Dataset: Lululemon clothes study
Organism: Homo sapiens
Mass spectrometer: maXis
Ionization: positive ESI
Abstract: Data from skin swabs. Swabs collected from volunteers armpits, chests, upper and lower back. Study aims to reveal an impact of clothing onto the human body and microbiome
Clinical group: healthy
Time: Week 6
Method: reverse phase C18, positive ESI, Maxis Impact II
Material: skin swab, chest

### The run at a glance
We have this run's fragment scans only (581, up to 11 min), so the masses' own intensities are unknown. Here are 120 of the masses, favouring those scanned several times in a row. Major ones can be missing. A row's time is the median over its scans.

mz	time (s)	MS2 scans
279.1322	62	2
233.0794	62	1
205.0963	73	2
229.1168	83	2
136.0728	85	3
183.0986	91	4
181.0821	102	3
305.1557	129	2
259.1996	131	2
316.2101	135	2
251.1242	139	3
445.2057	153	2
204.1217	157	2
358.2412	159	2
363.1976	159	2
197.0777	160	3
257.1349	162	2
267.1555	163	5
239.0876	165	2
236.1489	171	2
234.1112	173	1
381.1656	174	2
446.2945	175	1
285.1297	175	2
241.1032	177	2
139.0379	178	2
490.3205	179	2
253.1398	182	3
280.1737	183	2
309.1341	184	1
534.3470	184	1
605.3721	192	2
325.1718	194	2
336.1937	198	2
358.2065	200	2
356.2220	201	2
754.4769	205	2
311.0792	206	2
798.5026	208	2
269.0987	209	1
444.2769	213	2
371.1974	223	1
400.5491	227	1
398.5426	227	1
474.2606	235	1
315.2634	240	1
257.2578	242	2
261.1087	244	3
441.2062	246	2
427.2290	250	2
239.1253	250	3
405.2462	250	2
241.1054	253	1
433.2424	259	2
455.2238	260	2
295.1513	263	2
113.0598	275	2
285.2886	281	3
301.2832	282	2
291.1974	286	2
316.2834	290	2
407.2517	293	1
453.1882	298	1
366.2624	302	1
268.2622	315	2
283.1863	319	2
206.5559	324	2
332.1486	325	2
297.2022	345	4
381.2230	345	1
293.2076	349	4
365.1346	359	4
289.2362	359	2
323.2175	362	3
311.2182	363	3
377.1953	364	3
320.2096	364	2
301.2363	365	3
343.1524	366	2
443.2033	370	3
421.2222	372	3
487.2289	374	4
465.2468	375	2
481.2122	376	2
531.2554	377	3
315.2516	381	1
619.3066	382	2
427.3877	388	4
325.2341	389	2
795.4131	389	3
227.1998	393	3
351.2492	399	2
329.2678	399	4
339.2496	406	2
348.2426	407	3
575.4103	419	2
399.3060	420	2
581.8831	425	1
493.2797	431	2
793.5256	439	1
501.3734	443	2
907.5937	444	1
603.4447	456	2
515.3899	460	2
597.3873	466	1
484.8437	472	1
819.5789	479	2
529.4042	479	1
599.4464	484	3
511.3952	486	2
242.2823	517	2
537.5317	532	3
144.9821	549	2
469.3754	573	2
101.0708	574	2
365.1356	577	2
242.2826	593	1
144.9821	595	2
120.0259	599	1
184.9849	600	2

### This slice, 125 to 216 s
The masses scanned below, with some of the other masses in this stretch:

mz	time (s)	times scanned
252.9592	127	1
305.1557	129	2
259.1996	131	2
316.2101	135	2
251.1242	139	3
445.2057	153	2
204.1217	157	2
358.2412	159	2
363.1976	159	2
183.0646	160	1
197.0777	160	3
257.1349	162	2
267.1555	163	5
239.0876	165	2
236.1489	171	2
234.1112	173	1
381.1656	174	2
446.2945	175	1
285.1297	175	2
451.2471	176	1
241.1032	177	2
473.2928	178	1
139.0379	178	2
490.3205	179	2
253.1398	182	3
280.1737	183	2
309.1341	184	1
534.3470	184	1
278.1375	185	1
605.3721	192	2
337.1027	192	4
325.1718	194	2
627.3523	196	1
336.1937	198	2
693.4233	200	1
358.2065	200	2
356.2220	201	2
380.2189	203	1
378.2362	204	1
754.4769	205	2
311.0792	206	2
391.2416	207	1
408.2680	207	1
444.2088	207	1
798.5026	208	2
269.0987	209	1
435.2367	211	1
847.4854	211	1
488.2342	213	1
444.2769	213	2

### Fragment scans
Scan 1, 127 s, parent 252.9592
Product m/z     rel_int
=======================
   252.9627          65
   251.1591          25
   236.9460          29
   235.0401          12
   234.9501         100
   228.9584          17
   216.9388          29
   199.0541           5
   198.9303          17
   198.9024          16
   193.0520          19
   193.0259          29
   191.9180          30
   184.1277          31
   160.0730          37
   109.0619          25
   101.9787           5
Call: Mass differences fit H2O to 234.9501, 2 H2O to 216.9388. No confident formula. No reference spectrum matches.

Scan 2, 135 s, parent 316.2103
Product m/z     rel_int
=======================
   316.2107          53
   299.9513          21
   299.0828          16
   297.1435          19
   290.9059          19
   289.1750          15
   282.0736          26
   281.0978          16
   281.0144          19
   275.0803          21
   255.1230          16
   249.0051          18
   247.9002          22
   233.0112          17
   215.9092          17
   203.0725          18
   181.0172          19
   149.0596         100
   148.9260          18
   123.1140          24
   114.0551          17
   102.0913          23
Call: The ion is C16H30NO5+. A better scan would help confirm this. Some main peaks are unassigned, so the spectrum may be mixed.

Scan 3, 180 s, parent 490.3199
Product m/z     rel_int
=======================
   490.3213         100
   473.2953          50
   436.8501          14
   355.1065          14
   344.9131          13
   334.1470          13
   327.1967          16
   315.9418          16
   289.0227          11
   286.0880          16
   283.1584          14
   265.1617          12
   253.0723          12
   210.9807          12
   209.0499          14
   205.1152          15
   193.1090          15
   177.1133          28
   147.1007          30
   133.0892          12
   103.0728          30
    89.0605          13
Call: Tentative composition C21H48NO11+.

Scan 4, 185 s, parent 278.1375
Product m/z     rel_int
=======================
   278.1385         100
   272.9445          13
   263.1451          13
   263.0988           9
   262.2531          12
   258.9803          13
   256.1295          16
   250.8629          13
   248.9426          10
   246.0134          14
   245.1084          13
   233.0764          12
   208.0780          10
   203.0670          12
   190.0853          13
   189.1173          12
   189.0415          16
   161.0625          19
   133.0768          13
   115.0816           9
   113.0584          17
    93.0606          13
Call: Tentative composition C15H20NO4+. This ion alone may not settle the call. Some main peaks are unassigned, so the spectrum may be mixed.

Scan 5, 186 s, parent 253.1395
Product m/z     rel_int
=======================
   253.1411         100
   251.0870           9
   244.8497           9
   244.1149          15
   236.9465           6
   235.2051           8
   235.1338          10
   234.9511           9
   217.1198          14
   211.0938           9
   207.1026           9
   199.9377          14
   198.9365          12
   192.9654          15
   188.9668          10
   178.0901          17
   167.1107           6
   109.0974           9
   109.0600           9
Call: Tentative composition C12H22NaO4+. A better scan would help confirm this.

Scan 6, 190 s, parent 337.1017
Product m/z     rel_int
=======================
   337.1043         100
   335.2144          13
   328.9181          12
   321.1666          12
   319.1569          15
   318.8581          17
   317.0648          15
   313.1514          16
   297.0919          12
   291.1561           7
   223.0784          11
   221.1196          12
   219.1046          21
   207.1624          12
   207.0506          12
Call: Tentative composition C18H18NaO5+. This ion alone may not settle the call. Some main peaks are unassigned, so the spectrum may be mixed.

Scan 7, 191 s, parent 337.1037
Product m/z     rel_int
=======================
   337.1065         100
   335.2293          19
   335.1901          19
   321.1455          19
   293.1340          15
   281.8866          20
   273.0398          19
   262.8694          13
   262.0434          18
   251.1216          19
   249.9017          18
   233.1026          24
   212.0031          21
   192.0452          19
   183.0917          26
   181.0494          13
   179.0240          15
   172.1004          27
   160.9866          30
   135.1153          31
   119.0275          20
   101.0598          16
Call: Tentative composition C18H18NaO5+. This ion alone may not settle the call. Some main peaks are unassigned, so the spectrum may be mixed.

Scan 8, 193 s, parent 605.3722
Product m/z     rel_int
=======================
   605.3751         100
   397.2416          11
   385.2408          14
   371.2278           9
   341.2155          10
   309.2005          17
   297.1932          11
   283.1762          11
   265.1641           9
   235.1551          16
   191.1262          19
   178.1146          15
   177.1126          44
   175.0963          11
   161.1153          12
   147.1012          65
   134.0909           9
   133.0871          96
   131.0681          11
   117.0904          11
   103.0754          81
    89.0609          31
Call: Likely formula C27H56O14 ([M+H]+, ion C27H57O14+).
Peak formulas, by exact mass: 89.0609 = C4H9O2+ | 103.0754 = C5H11O2+ | 117.0904 = C6H13O2+ | 133.0871 = C6H13O3+ | 147.1012 = C7H15O3+ | 175.0963 = C8H15O4+ | 177.1126 = C8H17O4+ | 191.1262 = C9H19O4+ | 235.1551 = C11H23O5+ | 265.1641 = C12H25O6+ | 283.1762 = C12H27O7+ | 297.1932 = C13H29O7+ | 341.2155 = C15H33O8+ | 371.2278 = C16H35O9+ | 385.2408 = C17H37O9+ | 397.2416 = C18H37O9+ | 605.3751 = precursor
Candidates for C27H56O14 [M+H]+, with the chance of each: COCCOCCOCCOCCOCCOCCOCCOCCOCCOCCOCCOCCOCCO: 37% | none of these: 63%

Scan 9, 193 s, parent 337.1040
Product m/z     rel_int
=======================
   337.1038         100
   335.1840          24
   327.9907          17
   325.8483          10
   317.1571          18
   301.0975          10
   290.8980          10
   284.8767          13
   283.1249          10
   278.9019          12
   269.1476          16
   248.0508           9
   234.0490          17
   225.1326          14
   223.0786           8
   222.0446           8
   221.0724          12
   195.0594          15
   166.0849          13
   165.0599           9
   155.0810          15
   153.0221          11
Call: Tentative composition C18H18NaO5+. This ion alone may not settle the call.

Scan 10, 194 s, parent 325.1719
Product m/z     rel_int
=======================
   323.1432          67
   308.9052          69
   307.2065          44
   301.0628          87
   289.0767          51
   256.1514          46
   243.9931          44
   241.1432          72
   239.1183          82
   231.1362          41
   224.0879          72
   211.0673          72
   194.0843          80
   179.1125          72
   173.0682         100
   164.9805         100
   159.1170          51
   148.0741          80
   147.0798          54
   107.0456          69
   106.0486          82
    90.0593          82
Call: Tentative composition C14H26N2NaO5+. This ion alone may not settle the call.
Peak formulas, by exact mass: 106.0486 = C3H8NO3+ | 159.1170 = C12H15+ | 211.0673 = C7H12N2NaO4+ (C7H14O lost) | 224.0879 = C9H15NNaO4+ (C5H11NO lost) | 256.1514 = C11H23NNaO4+ (C3H3NO lost)

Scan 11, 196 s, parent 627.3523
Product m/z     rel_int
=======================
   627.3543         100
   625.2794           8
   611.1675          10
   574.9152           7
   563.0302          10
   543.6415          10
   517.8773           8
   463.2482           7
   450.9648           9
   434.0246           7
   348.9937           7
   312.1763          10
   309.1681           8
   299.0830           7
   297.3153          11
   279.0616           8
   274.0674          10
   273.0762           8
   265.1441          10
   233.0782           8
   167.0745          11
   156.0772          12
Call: Comes out with scan 8, and together they fit one molecule, C27H56O14, as [M+H]+ there and [M+Na]+ here. That would make the ion C27H56NaO14+.

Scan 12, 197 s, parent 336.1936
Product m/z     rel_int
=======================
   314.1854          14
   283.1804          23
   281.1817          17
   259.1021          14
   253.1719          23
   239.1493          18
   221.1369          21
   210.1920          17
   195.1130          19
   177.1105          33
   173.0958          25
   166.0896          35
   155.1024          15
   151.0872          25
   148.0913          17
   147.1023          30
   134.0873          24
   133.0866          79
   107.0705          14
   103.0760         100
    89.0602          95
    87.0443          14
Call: Small ions: 89.0602 C4H9O2+, 87.0443 C4H7O2+. Often a marker: 89.0602 (polyethylene glycol unit); isomers are possible. No confident formula. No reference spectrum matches.

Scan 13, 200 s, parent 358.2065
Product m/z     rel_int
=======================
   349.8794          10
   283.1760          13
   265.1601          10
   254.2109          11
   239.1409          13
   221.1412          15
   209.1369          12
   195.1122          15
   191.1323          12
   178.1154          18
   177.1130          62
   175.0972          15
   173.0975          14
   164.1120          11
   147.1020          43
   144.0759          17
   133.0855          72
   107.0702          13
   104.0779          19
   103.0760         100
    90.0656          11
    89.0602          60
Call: Mass differences fit C2H5NO2 to 283.1760. Small ions: 89.0602 C4H9O2+. Often a marker: 89.0602 (polyethylene glycol unit); isomers are possible. No confident formula. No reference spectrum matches.

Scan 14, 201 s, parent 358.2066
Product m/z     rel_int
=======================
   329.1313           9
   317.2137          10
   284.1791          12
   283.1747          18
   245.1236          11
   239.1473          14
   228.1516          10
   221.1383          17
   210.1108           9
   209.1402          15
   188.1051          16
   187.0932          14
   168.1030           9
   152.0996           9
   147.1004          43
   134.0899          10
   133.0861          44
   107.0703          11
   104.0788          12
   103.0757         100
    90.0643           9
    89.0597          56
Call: Mass differences fit C2H5NO2 to 283.1747. Small ions: 89.0597 C4H9O2+. Often a marker: 89.0597 (polyethylene glycol unit); isomers are possible. No confident formula. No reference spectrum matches.

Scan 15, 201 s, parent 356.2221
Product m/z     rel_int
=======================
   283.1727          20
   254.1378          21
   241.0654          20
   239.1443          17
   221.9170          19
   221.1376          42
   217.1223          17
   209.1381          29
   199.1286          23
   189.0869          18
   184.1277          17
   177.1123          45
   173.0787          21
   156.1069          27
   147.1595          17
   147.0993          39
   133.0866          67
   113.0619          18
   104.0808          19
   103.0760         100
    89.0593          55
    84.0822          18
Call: Small ions: 147.1595 C6H19N4+, 89.0593 C4H9O2+, 84.0822 C5H10N+. Often a marker: 89.0593 (polyethylene glycol unit), 84.0822 (lysine or pipecolate immonium); isomers are possible. No confident formula. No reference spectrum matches.

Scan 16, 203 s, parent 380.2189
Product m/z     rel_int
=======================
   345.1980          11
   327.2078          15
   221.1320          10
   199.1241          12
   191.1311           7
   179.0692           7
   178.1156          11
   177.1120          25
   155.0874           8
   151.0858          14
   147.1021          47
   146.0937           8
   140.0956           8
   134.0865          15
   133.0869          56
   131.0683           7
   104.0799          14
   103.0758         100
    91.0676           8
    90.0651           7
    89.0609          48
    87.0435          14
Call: Small ions: 89.0609 C4H9O2+, 87.0435 C4H7O2+. Often a marker: 89.0609 (polyethylene glycol unit); isomers are possible. No confident formula. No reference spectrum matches.

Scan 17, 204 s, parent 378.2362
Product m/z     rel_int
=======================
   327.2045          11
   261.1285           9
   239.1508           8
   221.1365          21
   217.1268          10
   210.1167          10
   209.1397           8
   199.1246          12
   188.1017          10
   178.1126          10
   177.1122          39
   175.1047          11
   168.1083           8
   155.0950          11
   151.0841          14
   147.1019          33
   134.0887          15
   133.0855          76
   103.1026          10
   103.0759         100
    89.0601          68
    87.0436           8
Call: Tentative composition C20H32N3O4+.
Peak formulas, by exact mass: 87.0436 = C4H7O2+ | 103.0759 = C5H11O2+ | 147.1019 = C7H15O3+ | 188.1017 = C7H14N3O3+ (C13H18O lost) | 199.1246 = C13H15N2+ (C7H17NO4 lost)

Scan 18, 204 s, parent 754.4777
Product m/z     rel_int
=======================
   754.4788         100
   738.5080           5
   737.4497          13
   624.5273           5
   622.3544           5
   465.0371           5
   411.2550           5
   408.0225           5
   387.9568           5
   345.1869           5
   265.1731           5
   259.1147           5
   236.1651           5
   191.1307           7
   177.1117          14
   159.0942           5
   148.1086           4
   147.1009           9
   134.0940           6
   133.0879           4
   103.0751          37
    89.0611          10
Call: [M+NH4]+ of C33H68O17, probably COCCOCCOCCOCCOCCOCCOCCOCCOCCOCCOCCOCCOCCOCCOCCOCCO.
Peak formulas, by exact mass: 89.0611 = C4H9O2+ | 103.0751 = C5H11O2+ (piece *CCOCCOC) | 147.1009 = C7H15O3+ (piece *CCOCCOCCOC) | 177.1117 = C8H17O4+ | 236.1651 = C14H22NO2+ | 737.4497 = C33H69O17+ (NH3 lost) | 754.4788 = precursor
Candidates for C33H68O17 [M+NH4]+, with the chance of each: COCCOCCOCCOCCOCCOCCOCCOCCOCCOCCOCCOCCOCCOCCOCCOCCO: 72% | none of these: 28%

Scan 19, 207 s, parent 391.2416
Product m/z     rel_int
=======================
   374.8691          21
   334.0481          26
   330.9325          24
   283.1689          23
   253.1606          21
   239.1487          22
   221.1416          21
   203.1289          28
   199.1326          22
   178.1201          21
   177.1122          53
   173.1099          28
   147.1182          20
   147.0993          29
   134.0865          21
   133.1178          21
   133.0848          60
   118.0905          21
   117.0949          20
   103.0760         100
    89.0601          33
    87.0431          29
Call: Small ions: 89.0601 C4H9O2+, 87.0431 C4H7O2+. Often a marker: 89.0601 (polyethylene glycol unit); isomers are possible. No confident formula. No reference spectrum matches.

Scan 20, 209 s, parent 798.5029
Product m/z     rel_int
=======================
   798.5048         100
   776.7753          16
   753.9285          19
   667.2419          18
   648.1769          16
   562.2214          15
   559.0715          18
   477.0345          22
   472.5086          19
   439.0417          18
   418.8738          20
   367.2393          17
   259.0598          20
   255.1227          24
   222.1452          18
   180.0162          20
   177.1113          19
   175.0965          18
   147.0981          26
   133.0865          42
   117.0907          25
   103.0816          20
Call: Tentative composition C35H76NO18+. A better scan would help confirm this.

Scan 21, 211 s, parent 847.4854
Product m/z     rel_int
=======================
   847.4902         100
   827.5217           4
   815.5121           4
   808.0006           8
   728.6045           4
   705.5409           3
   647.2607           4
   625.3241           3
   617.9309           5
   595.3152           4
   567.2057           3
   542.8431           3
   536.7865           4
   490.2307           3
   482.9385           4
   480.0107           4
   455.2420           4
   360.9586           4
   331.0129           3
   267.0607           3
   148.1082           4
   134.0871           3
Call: Tentative composition C37H76NaO19+. This ion alone may not settle the call.

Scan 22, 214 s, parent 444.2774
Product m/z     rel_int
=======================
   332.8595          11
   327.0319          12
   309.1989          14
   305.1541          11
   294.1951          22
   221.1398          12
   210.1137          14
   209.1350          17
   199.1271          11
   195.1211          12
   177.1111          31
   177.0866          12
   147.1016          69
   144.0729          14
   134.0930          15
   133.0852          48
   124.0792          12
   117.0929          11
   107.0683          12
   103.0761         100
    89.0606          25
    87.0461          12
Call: Likely formula C19H38O10 ([M+NH4]+, ion C19H42NO10+). A better scan would help confirm this.
Peak formulas, by exact mass: 89.0606 = C4H9O2+ | 103.0761 = C5H11O2+ | 117.0929 = C6H13O2+ | 133.0852 = C6H13O3+ | 147.1016 = C7H15O3+ | 177.1111 = C8H17O4+ | 195.1211 = C8H19O5+ | 209.1350 = C16H17+ | 210.1137 = C11H16NO3+ | 221.1398 = C10H21O5+

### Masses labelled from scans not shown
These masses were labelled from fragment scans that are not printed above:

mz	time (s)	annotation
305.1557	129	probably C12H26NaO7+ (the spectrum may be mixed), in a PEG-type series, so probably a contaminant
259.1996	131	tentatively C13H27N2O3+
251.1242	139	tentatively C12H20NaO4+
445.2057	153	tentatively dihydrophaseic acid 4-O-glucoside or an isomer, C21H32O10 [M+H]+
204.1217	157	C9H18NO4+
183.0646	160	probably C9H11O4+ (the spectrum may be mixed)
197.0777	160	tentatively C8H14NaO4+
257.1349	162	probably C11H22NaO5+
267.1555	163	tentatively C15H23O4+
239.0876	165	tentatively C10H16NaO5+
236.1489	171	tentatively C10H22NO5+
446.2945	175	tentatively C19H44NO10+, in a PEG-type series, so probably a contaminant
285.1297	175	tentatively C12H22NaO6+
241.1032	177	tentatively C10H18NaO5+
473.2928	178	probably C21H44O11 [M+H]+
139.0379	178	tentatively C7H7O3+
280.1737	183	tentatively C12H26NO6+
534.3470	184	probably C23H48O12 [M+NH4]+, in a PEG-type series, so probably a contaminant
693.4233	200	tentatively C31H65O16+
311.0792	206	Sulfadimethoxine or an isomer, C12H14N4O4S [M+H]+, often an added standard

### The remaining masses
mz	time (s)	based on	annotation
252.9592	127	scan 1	unknown
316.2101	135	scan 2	probably C16H30NO5+ (the spectrum may be mixed)
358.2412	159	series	likely a PEG-type polymer or detergent, in a series 44.026 Da apart in neutral mass
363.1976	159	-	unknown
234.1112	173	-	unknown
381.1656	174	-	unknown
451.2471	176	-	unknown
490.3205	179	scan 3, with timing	probably [M+NH4]+ of the molecule that gives 473.2928 (C21H44O11)
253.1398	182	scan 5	tentatively C12H22NaO4+
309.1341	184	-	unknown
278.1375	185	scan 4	tentatively C15H20NO4+ (the spectrum may be mixed)
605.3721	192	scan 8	probably C27H56O14 [M+H]+
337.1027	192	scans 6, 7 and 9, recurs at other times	tentatively C18H18NaO5+ (the spectrum may be mixed) (perhaps background, or a peak's tail)
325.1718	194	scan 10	tentatively C14H26N2NaO5+
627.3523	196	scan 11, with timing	probably [M+Na]+ of the molecule that gives 605.3721 (C27H56O14)
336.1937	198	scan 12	unknown
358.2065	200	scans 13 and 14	unknown
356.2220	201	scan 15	unknown
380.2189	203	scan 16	unknown
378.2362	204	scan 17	tentatively C20H32N3O4+
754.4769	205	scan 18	likely COCCOCCOCCOCCOCCOCCOCCOCCOCCOCCOCCOCCOCCOCCOCCOCCO, C33H68O17 [M+NH4]+, usually a lab contaminant
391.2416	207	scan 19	unknown
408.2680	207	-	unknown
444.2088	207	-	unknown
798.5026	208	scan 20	tentatively C35H76NO18+
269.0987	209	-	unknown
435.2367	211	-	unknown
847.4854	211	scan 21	tentatively C37H76NaO19+
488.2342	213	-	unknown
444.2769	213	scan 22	probably C19H38O10 [M+NH4]+

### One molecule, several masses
- At 178 s, 2 masses probably come from one molecule, C21H44O11: 473.2928 [M+H]+ and 490.3205 [M+NH4]+.
- At 192 s, 2 masses probably come from one molecule, C27H56O14: 605.3721 [M+H]+ and 627.3523 [M+Na]+.